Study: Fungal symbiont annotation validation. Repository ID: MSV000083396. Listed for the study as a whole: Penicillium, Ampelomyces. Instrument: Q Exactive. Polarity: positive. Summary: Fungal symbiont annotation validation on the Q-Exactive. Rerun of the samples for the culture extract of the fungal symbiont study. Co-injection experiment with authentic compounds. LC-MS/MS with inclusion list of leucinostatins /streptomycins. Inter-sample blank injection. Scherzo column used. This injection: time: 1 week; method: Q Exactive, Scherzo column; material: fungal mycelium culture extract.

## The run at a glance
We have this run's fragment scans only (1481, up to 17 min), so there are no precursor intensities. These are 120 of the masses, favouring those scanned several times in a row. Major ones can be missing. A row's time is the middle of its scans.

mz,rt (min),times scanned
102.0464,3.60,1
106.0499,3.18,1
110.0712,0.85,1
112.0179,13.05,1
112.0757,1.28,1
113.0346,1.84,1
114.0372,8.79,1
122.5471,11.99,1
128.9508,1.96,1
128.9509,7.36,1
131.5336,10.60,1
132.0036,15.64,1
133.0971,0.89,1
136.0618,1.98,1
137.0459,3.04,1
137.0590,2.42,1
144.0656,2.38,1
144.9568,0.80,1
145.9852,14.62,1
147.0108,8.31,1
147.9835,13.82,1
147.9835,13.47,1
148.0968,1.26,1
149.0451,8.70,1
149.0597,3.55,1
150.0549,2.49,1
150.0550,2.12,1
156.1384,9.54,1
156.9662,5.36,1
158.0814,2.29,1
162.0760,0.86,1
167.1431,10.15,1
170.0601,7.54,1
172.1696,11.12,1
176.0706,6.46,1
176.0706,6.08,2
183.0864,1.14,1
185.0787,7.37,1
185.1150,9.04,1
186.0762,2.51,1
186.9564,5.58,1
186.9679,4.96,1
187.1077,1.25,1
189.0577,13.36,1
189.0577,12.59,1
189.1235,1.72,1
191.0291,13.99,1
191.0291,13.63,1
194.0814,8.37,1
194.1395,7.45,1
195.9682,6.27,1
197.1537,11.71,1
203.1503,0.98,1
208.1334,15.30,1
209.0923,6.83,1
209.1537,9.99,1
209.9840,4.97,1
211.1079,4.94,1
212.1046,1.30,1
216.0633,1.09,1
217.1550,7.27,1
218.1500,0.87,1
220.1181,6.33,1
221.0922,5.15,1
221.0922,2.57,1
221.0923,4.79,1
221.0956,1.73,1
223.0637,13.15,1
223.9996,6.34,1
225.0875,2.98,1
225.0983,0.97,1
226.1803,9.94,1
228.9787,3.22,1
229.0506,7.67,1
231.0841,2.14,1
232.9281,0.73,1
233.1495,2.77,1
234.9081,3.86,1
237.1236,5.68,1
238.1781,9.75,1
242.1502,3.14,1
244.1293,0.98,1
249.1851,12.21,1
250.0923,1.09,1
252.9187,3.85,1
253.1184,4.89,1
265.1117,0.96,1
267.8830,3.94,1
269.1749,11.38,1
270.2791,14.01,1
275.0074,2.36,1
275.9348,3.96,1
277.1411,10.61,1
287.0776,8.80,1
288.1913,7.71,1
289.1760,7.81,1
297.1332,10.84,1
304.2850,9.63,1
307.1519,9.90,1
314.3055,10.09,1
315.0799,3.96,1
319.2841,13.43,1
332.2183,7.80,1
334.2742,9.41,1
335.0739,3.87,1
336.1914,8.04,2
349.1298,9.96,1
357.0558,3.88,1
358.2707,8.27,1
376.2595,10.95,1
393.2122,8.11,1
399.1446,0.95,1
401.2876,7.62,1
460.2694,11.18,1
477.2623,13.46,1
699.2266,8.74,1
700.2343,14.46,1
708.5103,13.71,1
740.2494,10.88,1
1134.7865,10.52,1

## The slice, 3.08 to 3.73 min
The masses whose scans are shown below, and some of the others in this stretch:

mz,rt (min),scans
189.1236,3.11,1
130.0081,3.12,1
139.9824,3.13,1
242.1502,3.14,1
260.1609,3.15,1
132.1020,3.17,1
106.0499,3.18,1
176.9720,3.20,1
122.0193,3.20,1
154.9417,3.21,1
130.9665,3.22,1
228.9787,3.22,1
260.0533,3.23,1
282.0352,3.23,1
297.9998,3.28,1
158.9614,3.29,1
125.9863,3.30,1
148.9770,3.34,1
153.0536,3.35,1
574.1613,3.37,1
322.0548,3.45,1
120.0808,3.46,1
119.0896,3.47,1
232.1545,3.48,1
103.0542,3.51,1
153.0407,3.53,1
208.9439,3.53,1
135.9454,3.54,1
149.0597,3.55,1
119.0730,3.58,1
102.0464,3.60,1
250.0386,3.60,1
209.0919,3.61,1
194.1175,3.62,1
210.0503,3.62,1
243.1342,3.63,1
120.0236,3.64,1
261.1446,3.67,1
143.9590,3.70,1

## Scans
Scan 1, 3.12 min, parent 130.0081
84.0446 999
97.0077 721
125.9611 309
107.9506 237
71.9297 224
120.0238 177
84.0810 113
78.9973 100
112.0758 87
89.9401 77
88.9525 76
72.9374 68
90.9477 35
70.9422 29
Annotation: No formula scored well. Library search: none.

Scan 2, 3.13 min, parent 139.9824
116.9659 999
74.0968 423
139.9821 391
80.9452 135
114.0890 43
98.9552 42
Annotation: Likely inorganic or metal-containing ion. (p = 0.80)

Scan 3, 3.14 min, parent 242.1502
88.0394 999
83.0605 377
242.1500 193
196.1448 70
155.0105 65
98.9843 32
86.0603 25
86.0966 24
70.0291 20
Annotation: Ion formula probably C11H20N3O3+. Another ion of the same compound would help confirm this. (p = 0.73).
Peak assignments: 83.0605: C4H7N2+ | 88.0394: C3H6NO2+ | 196.1448: C10H18N3O+ loss of CH2O2 | 242.1500: precursor

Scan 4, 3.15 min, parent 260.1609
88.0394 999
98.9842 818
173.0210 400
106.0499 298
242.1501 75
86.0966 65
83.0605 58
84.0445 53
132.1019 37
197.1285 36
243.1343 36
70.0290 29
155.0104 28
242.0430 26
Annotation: Ion formula probably C11H22N3O4+. (p = 0.76).
Peak assignments: 83.0605: C4H7N2+ | 84.0445: C4H6NO+ | 86.0966: C5H12N+ | 88.0394: C3H6NO2+ | 106.0499: C3H8NO3+ | 242.1501: C11H20N3O3+ loss of H2O

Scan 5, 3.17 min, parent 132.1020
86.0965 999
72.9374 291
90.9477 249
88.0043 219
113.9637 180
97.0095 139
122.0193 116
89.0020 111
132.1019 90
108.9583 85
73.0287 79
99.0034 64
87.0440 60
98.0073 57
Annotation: Tentatively Leucine, CC(C)CC(N)C(=O)O or a related isomer (C6H13NO2, [M+H]+). Much of the strong signal is not assigned to this ion.

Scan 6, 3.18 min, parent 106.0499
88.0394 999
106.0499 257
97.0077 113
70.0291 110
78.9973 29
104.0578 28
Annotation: Likely formula C3H7NO3 ([M+H]+, ion C3H8NO3+). (p = 0.96).
Structure candidates for C3H7NO3 [M+H]+, most likely first: 0.14 SERINE, NC(CO)C(=O)O | 0.05 3,3-dihydroxypropanamide, NC(=O)CC(O)O | 0.81 something else
Peak assignments: 70.0291: C3H4NO+ loss of 2 H2O | 88.0394: C3H6NO2+ loss of H2O | 106.0499: precursor

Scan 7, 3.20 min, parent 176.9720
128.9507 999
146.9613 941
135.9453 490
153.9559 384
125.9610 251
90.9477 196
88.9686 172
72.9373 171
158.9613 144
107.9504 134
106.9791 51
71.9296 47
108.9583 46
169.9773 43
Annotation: Likely inorganic or metal-containing ion. (p = 0.80)

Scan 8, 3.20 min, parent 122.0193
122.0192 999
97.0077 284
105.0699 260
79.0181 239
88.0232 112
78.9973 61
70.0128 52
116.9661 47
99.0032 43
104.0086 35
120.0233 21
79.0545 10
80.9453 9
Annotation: Neutral losses: H2O to 104.0086. No formula scored well. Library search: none.

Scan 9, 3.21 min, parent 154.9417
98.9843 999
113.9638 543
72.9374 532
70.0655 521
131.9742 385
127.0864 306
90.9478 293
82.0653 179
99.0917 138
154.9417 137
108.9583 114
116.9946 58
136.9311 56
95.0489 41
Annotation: No formula scored well. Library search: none.

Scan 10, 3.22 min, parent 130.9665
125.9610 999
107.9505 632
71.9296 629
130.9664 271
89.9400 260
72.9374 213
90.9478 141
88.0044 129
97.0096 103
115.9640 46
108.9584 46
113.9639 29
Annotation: Likely inorganic or metal-containing ion. (p = 0.80)

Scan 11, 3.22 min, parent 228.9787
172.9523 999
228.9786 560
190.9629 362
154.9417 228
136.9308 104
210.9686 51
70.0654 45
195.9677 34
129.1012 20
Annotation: Likely inorganic or metal-containing ion. (p = 0.80)

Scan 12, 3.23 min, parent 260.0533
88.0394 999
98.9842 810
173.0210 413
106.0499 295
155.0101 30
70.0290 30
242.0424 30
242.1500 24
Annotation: Likely glycero-3-phosphoserine, NC(COP(=O)(O)OCC(O)CO)C(=O)O (C6H14NO8P, [M+H]+). (p = 0.75). Class: Glycerophospholipids.
Structure candidates for C6H14NO8P [M+H]+, most likely first: 0.75 glycero-3-phosphoserine, NC(COP(=O)(O)OCC(O)CO)C(=O)O | 0.05 NC(COP(=O)(O)OC(CO)CO)C(=O)O | 0.20 something else
Peak assignments: 88.0394: C3H6NO2+ | 98.9842: H4O4P+ | 106.0499: C3H8NO3+ | 173.0210: C3H10O6P+ loss of C3H5NO2

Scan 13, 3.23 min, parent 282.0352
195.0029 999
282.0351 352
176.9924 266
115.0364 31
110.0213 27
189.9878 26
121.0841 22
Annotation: Appears at about the same time as scan 12, and the two masses fit one molecule, C6H14NO8P, as [M+H]+ there and [M+Na]+ here. [M+Na]+ of C6H14NO8P; best candidate, uncertain: glycero-3-phosphoserine, NC(COP(=O)(O)OCC(O)CO)C(=O)O. (p = 0.68).
Structure candidates for C6H14NO8P [M+Na]+, most likely first: 0.68 glycero-3-phosphoserine, NC(COP(=O)(O)OCC(O)CO)C(=O)O | 0.07 NC(COP(=O)(O)OC(CO)CO)C(=O)O | 0.25 something else
Peak assignments: 176.9924: C3H7NaO5P+ | 195.0029: C3H9NaO6P+ loss of C3H5NO2 | 282.0351: precursor

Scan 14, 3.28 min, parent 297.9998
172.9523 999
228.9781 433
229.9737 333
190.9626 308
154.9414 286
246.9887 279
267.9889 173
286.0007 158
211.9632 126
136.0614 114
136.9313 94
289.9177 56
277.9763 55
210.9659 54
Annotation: Likely inorganic or metal-containing ion. (p = 0.80)

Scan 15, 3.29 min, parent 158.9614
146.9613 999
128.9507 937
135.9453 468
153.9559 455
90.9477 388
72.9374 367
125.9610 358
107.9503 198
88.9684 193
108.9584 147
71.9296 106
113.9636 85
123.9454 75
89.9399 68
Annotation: Likely salt cluster ion. (p = 0.80)

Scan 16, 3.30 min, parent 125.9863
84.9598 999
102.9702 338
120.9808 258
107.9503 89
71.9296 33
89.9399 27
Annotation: Probably not a sample metabolite as such: calcium adduct ion, CaC3H4NO2+. (p = 0.65)

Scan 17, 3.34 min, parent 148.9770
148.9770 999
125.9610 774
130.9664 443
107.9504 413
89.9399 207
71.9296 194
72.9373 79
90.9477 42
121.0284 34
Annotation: Likely inorganic or metal-containing ion. (p = 0.80)

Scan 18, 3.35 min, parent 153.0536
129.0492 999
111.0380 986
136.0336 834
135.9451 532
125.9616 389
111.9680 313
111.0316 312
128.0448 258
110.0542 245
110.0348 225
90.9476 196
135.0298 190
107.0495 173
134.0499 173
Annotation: Low-mass fragments fit 110.0348 C4H4N3O+, 107.0495 C7H7O+. No formula scored well. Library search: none.

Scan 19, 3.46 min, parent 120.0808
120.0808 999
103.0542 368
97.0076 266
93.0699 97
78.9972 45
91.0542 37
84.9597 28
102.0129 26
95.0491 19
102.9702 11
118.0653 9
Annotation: Composition C8H10N+; not identified further. (p = 1.00).
Peak assignments: 91.0542: C7H7+ loss of CH3N | 93.0699: C7H9+ loss of HCN | 103.0542: C8H7+ loss of NH3 | 120.0808: precursor

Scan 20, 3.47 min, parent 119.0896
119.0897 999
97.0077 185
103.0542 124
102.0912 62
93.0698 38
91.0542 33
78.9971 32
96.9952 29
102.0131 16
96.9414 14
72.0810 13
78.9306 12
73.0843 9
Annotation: No formula scored well. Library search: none.

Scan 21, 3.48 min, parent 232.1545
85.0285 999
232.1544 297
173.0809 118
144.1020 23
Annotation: Composition C11H22NO4+; not identified further. (p = 1.00).
Peak assignments: 85.0285: C4H5O2+ | 173.0809: C8H13O4+ loss of C3H9N | 232.1544: precursor

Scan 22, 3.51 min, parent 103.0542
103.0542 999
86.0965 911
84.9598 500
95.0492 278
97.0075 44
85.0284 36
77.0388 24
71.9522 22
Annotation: No formula scored well. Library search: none.

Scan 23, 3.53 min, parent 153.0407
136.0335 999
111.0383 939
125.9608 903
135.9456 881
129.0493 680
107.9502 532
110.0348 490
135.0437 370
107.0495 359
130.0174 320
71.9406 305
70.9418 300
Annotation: Ion formula probably C5H5N4O2+. The call may need more than this one scan.

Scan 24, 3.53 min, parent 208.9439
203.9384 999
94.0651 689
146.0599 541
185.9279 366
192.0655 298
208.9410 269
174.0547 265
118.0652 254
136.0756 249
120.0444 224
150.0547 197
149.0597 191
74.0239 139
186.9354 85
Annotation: Likely inorganic or metal-containing ion. This scan alone may not settle the call. (p = 0.78)

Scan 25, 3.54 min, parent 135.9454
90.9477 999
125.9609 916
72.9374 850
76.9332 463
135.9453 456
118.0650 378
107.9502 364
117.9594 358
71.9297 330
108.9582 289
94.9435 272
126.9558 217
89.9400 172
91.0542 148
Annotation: Likely inorganic or metal-containing ion. (p = 0.80)

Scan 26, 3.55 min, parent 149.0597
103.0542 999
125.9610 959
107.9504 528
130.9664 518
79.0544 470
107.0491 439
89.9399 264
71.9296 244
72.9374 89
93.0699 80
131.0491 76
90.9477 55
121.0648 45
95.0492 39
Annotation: Likely formula C9H8O2 ([M+H]+, ion C9H9O2+).

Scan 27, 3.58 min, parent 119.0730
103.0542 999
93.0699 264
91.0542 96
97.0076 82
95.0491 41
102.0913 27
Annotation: Low-mass fragments fit 103.0542 C8H7+, 91.0542 C7H7+. No formula scored well. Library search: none.

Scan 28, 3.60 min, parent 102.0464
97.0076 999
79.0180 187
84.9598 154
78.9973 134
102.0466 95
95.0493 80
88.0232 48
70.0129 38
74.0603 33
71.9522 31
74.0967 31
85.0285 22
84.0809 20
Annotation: No formula scored well. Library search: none.

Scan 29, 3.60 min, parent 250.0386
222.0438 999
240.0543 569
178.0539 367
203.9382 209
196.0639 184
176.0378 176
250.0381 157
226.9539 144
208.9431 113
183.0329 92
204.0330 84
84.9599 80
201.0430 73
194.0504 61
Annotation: Probably not a sample metabolite as such: calcium adduct ion, CaC10H12NO4+. (p = 0.76)

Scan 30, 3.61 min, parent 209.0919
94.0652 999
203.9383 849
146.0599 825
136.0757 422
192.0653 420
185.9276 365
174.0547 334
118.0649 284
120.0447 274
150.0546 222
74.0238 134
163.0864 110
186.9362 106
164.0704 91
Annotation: [M+H]+ of C10H12N2O3: Kynurenine, Nc1ccccc1C(=O)CC(N)C(=O)O. (p = 0.96). Class: Organooxygen compounds.
Structure candidates for C10H12N2O3 [M+H]+, most likely first: 0.96 Kynurenine, Nc1ccccc1C(=O)CC(N)C(=O)O | 0.04 something else
Peak assignments: 74.0238: C2H4NO2+ | 94.0652: C6H8N+ from *c1ccccc1N | 118.0649: C8H8N+ loss of C2H5NO3 | 120.0447: C7H6NO+ from *C(=O)c1ccccc1N | 136.0757: C8H10NO+ from *CC(=O)c1ccccc1N | 146.0599: C9H8NO+ loss of CH5NO2 | 150.0546: C8H8NO2+ loss of C2H5NO | 163.0864: C9H11N2O+ loss of CH2O2 | 164.0704: C9H10NO2+ loss of CH3NO | 174.0547: C10H8NO2+ loss of H2O + NH3 | 192.0653: C10H10NO3+ loss of NH3

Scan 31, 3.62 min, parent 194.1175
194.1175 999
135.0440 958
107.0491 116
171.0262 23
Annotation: Tentatively (4-carboxyphenyl)methyl-trimethylazanium, C[N+](C)(C)Cc1ccc(C(=O)O)cc1 or a related isomer (C11H16NO2, [M]+). (p = 0.52).
Structure candidates for C11H16NO2 [M]+, most likely first: 0.34 (4-carboxyphenyl)methyl-trimethylazanium, C[N+](C)(C)Cc1ccc(C(=O)O)cc1 | 0.06 (3-carboxyphenyl)methyl-trimethylazanium, C[N+](C)(C)Cc1cccc(C(=O)O)c1 | 0.60 something else
Peak assignments: 107.0491: C7H7O+ loss of C4H9NO | 135.0440: C8H7O2+ loss of C3H9N | 194.1175: precursor

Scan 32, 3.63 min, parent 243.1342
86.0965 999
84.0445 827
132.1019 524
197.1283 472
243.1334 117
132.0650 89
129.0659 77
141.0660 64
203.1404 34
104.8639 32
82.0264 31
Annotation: Composition C11H19N2O4+; not identified further. (p = 1.00). Class: Carboxylic acids and derivatives.
Peak assignments: 84.0445: C4H6NO+ | 86.0965: C5H12N+ | 129.0659: C5H9N2O2+ | 132.0650: C5H10NO3+ | 132.1019: C6H14NO2+ | 141.0660: C6H9N2O2+ | 197.1283: C10H17N2O2+ loss of CH2O2 | 243.1334: precursor

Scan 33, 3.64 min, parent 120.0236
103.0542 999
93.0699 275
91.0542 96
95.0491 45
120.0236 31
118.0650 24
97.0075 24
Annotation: No formula scored well. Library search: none.

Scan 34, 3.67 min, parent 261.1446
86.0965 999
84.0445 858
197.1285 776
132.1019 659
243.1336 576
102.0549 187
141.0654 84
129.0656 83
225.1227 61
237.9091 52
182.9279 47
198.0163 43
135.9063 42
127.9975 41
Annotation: Likely formula C11H20N2O5 ([M+H]+, ion C11H21N2O5+). (p = 0.97). Class: Carboxylic acids and derivatives.
Structure candidates for C11H20N2O5 [M+H]+, most likely first: 0.43 glutamylisoleucine, CCC(C)C(NC(=O)C(N)CCC(=O)O)C(=O)O | 0.03 Glu-Leu, CC(C)CC(NC(=O)C(N)CCC(=O)O)C(=O)O | 0.03 gamma-Glu-Ile, CCC(C)C(NC(=O)CCC(N)C(=O)O)C(=O)O | 0.51 something else
Peak assignments: 84.0445: C4H6NO+ | 86.0965: C5H12N+ | 102.0549: C4H8NO2+ | 127.9975: C4H2NO4+ | 129.0656: C5H9N2O2+ | 132.1019: C6H14NO2+ | 141.0654: C6H9N2O2+ | 197.1285: C10H17N2O2+ loss of CH2O2 + H2O | 225.1227: C11H17N2O3+ loss of 2 H2O | 243.1336: C11H19N2O4+ loss of H2O

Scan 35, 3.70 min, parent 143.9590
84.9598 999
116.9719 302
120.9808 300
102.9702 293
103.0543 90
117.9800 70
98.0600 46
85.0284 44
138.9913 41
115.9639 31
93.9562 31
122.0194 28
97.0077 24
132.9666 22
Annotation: Likely inorganic or metal-containing ion. This scan alone may not settle the call. (p = 0.78)

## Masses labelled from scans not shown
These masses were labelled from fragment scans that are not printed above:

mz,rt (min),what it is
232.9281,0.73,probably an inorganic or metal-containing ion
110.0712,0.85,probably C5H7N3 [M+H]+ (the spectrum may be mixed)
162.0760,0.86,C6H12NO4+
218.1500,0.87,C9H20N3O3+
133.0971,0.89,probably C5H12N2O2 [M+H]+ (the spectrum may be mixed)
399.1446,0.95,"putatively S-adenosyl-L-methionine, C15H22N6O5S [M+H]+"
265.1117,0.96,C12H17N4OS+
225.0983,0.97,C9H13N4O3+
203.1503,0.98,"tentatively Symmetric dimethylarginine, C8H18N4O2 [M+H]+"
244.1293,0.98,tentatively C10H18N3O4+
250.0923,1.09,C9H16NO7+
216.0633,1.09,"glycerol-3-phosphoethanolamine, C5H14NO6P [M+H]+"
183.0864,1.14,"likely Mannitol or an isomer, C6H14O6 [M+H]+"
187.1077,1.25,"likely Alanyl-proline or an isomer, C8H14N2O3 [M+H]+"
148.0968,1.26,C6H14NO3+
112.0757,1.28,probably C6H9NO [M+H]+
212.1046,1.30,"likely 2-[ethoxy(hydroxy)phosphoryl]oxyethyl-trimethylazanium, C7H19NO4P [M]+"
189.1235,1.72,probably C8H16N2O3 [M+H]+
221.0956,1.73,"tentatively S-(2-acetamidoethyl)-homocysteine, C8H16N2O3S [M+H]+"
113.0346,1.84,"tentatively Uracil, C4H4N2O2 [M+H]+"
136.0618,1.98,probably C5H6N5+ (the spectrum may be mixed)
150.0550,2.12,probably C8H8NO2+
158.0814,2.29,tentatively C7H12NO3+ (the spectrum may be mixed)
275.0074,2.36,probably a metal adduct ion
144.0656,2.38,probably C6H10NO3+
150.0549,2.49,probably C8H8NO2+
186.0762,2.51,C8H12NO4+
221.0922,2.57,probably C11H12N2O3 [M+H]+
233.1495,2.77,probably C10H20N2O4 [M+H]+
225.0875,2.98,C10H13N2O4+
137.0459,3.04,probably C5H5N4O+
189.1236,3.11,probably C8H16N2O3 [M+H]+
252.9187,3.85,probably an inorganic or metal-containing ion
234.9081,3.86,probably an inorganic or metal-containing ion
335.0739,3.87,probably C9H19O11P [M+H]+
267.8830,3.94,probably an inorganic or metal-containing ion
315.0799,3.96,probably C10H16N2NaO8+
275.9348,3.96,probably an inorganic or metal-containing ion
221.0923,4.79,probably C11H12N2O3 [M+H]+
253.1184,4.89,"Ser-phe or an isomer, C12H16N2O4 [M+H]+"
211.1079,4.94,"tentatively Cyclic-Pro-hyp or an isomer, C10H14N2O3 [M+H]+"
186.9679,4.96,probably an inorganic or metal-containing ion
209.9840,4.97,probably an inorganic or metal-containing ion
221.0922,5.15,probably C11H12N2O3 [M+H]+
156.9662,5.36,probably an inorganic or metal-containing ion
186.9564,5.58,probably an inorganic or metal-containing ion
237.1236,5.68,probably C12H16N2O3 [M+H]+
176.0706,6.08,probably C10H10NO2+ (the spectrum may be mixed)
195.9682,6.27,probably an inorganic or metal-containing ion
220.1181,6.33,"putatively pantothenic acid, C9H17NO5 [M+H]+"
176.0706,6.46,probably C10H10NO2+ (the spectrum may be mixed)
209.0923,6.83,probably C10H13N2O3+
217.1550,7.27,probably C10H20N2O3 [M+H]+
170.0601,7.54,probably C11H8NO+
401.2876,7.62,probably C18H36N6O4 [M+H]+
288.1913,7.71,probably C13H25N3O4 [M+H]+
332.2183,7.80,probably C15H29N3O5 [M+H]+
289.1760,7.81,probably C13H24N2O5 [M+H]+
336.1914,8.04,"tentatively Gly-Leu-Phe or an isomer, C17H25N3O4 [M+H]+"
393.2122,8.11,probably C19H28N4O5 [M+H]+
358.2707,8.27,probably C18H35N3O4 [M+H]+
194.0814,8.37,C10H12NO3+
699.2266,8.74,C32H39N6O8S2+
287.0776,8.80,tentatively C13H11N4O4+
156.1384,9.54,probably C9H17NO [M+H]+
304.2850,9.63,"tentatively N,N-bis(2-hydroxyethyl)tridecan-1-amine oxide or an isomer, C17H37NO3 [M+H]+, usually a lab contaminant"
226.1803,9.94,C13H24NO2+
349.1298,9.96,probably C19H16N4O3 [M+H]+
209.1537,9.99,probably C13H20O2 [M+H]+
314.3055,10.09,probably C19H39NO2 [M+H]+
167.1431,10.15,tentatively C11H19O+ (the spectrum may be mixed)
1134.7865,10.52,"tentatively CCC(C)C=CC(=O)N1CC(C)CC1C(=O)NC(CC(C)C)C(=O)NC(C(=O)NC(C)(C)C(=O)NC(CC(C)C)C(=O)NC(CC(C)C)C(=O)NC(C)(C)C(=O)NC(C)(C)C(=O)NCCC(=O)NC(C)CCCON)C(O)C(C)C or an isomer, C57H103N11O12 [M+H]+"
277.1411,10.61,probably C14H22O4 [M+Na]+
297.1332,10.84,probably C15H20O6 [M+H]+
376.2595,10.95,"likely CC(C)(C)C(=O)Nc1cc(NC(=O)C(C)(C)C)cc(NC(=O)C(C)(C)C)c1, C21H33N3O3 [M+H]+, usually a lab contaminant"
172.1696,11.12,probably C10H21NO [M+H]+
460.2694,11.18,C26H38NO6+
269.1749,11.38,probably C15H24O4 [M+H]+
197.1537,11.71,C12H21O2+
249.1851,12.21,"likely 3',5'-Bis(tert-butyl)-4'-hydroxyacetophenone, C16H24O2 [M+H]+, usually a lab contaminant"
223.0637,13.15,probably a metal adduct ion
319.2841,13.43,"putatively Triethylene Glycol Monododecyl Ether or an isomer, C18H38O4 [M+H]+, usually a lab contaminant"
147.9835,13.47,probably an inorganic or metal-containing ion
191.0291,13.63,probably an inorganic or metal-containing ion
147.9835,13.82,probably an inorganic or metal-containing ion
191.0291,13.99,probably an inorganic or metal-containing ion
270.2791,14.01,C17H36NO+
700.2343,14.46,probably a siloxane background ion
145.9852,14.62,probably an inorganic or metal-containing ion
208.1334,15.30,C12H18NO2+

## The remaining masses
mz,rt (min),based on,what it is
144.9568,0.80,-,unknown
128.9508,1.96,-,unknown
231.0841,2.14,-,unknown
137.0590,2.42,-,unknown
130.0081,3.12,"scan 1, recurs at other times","unknown (perhaps background, or a peak's tail)"
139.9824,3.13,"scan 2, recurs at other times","probably an inorganic or metal-containing ion (perhaps background, or a peak's tail)"
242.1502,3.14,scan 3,tentatively C11H20N3O3+
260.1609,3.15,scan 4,tentatively C11H22N3O4+
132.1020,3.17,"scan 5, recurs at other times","tentatively Leucine or an isomer, C6H13NO2 [M+H]+ (the spectrum may be mixed) (perhaps background, or a peak's tail)"
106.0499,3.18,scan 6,probably C3H7NO3 [M+H]+
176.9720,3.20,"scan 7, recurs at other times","probably an inorganic or metal-containing ion (perhaps background, or a peak's tail)"
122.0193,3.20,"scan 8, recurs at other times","unknown (perhaps background, or a peak's tail)"
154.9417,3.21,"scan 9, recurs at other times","unknown (perhaps background, or a peak's tail)"
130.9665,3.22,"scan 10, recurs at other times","probably an inorganic or metal-containing ion (perhaps background, or a peak's tail)"
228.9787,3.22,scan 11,probably an inorganic or metal-containing ion
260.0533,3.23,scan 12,"likely glycero-3-phosphoserine, C6H14NO8P [M+H]+"
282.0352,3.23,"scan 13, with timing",probably [M+Na]+ of the molecule that gives 260.0533 (likely glycero-3-phosphoserine)
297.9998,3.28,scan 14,probably an inorganic or metal-containing ion
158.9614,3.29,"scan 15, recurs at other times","probably a salt cluster ion (perhaps background, or a peak's tail)"
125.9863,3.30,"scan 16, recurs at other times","probably a calcium adduct ion (perhaps background, or a peak's tail)"
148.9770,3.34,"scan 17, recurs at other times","probably an inorganic or metal-containing ion (perhaps background, or a peak's tail)"
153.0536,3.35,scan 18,unknown
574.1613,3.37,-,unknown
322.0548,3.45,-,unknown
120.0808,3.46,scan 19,C8H10N+
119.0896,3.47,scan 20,unknown
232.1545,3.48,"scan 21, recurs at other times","C11H22NO4+ (perhaps background, or a peak's tail)"
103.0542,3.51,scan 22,unknown
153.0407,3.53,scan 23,tentatively C5H5N4O2+
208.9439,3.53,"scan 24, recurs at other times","probably an inorganic or metal-containing ion (perhaps background, or a peak's tail)"
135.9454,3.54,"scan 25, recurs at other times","probably an inorganic or metal-containing ion (perhaps background, or a peak's tail)"
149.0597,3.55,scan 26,probably C9H8O2 [M+H]+
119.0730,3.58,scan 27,unknown
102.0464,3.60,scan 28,unknown
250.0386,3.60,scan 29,probably a calcium adduct ion
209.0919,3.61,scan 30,"Kynurenine, C10H12N2O3 [M+H]+"
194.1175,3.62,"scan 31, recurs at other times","tentatively (4-carboxyphenyl)methyl-trimethylazanium or an isomer, C11H16NO2 [M]+, usually a lab contaminant (perhaps background, or a peak's tail)"
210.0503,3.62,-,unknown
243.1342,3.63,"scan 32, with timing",probably [M+H-H2O]+ of the molecule that gives 261.1446 (C11H20N2O5)
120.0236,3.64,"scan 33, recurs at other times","unknown (perhaps background, or a peak's tail)"
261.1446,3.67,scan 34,probably C11H20N2O5 [M+H]+
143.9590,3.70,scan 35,probably an inorganic or metal-containing ion
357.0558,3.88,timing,probably [M+Na]+ of the molecule that gives 335.0739 (C9H19O11P)
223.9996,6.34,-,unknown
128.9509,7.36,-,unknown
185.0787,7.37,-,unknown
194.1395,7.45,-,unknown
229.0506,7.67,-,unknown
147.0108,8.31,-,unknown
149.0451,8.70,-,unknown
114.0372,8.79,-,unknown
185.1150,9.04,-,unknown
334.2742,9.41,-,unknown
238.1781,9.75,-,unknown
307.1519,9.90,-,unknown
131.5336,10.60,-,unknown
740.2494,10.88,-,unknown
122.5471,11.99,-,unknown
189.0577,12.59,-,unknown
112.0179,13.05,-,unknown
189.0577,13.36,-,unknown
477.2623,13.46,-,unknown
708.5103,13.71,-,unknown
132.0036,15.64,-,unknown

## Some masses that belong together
- At 3.23 min, 2 masses probably come from one molecule, likely glycero-3-phosphoserine (C6H14NO8P): 260.0533 [M+H]+ and 282.0352 [M+Na]+.
- At 3.67 min, 2 masses probably come from one molecule, C11H20N2O5: 261.1446 [M+H]+ and 243.1342 [M+H-H2O]+.
- At 3.87 min, 2 masses probably come from one molecule, C9H19O11P: 335.0739 [M+H]+ and 357.0558 [M+Na]+.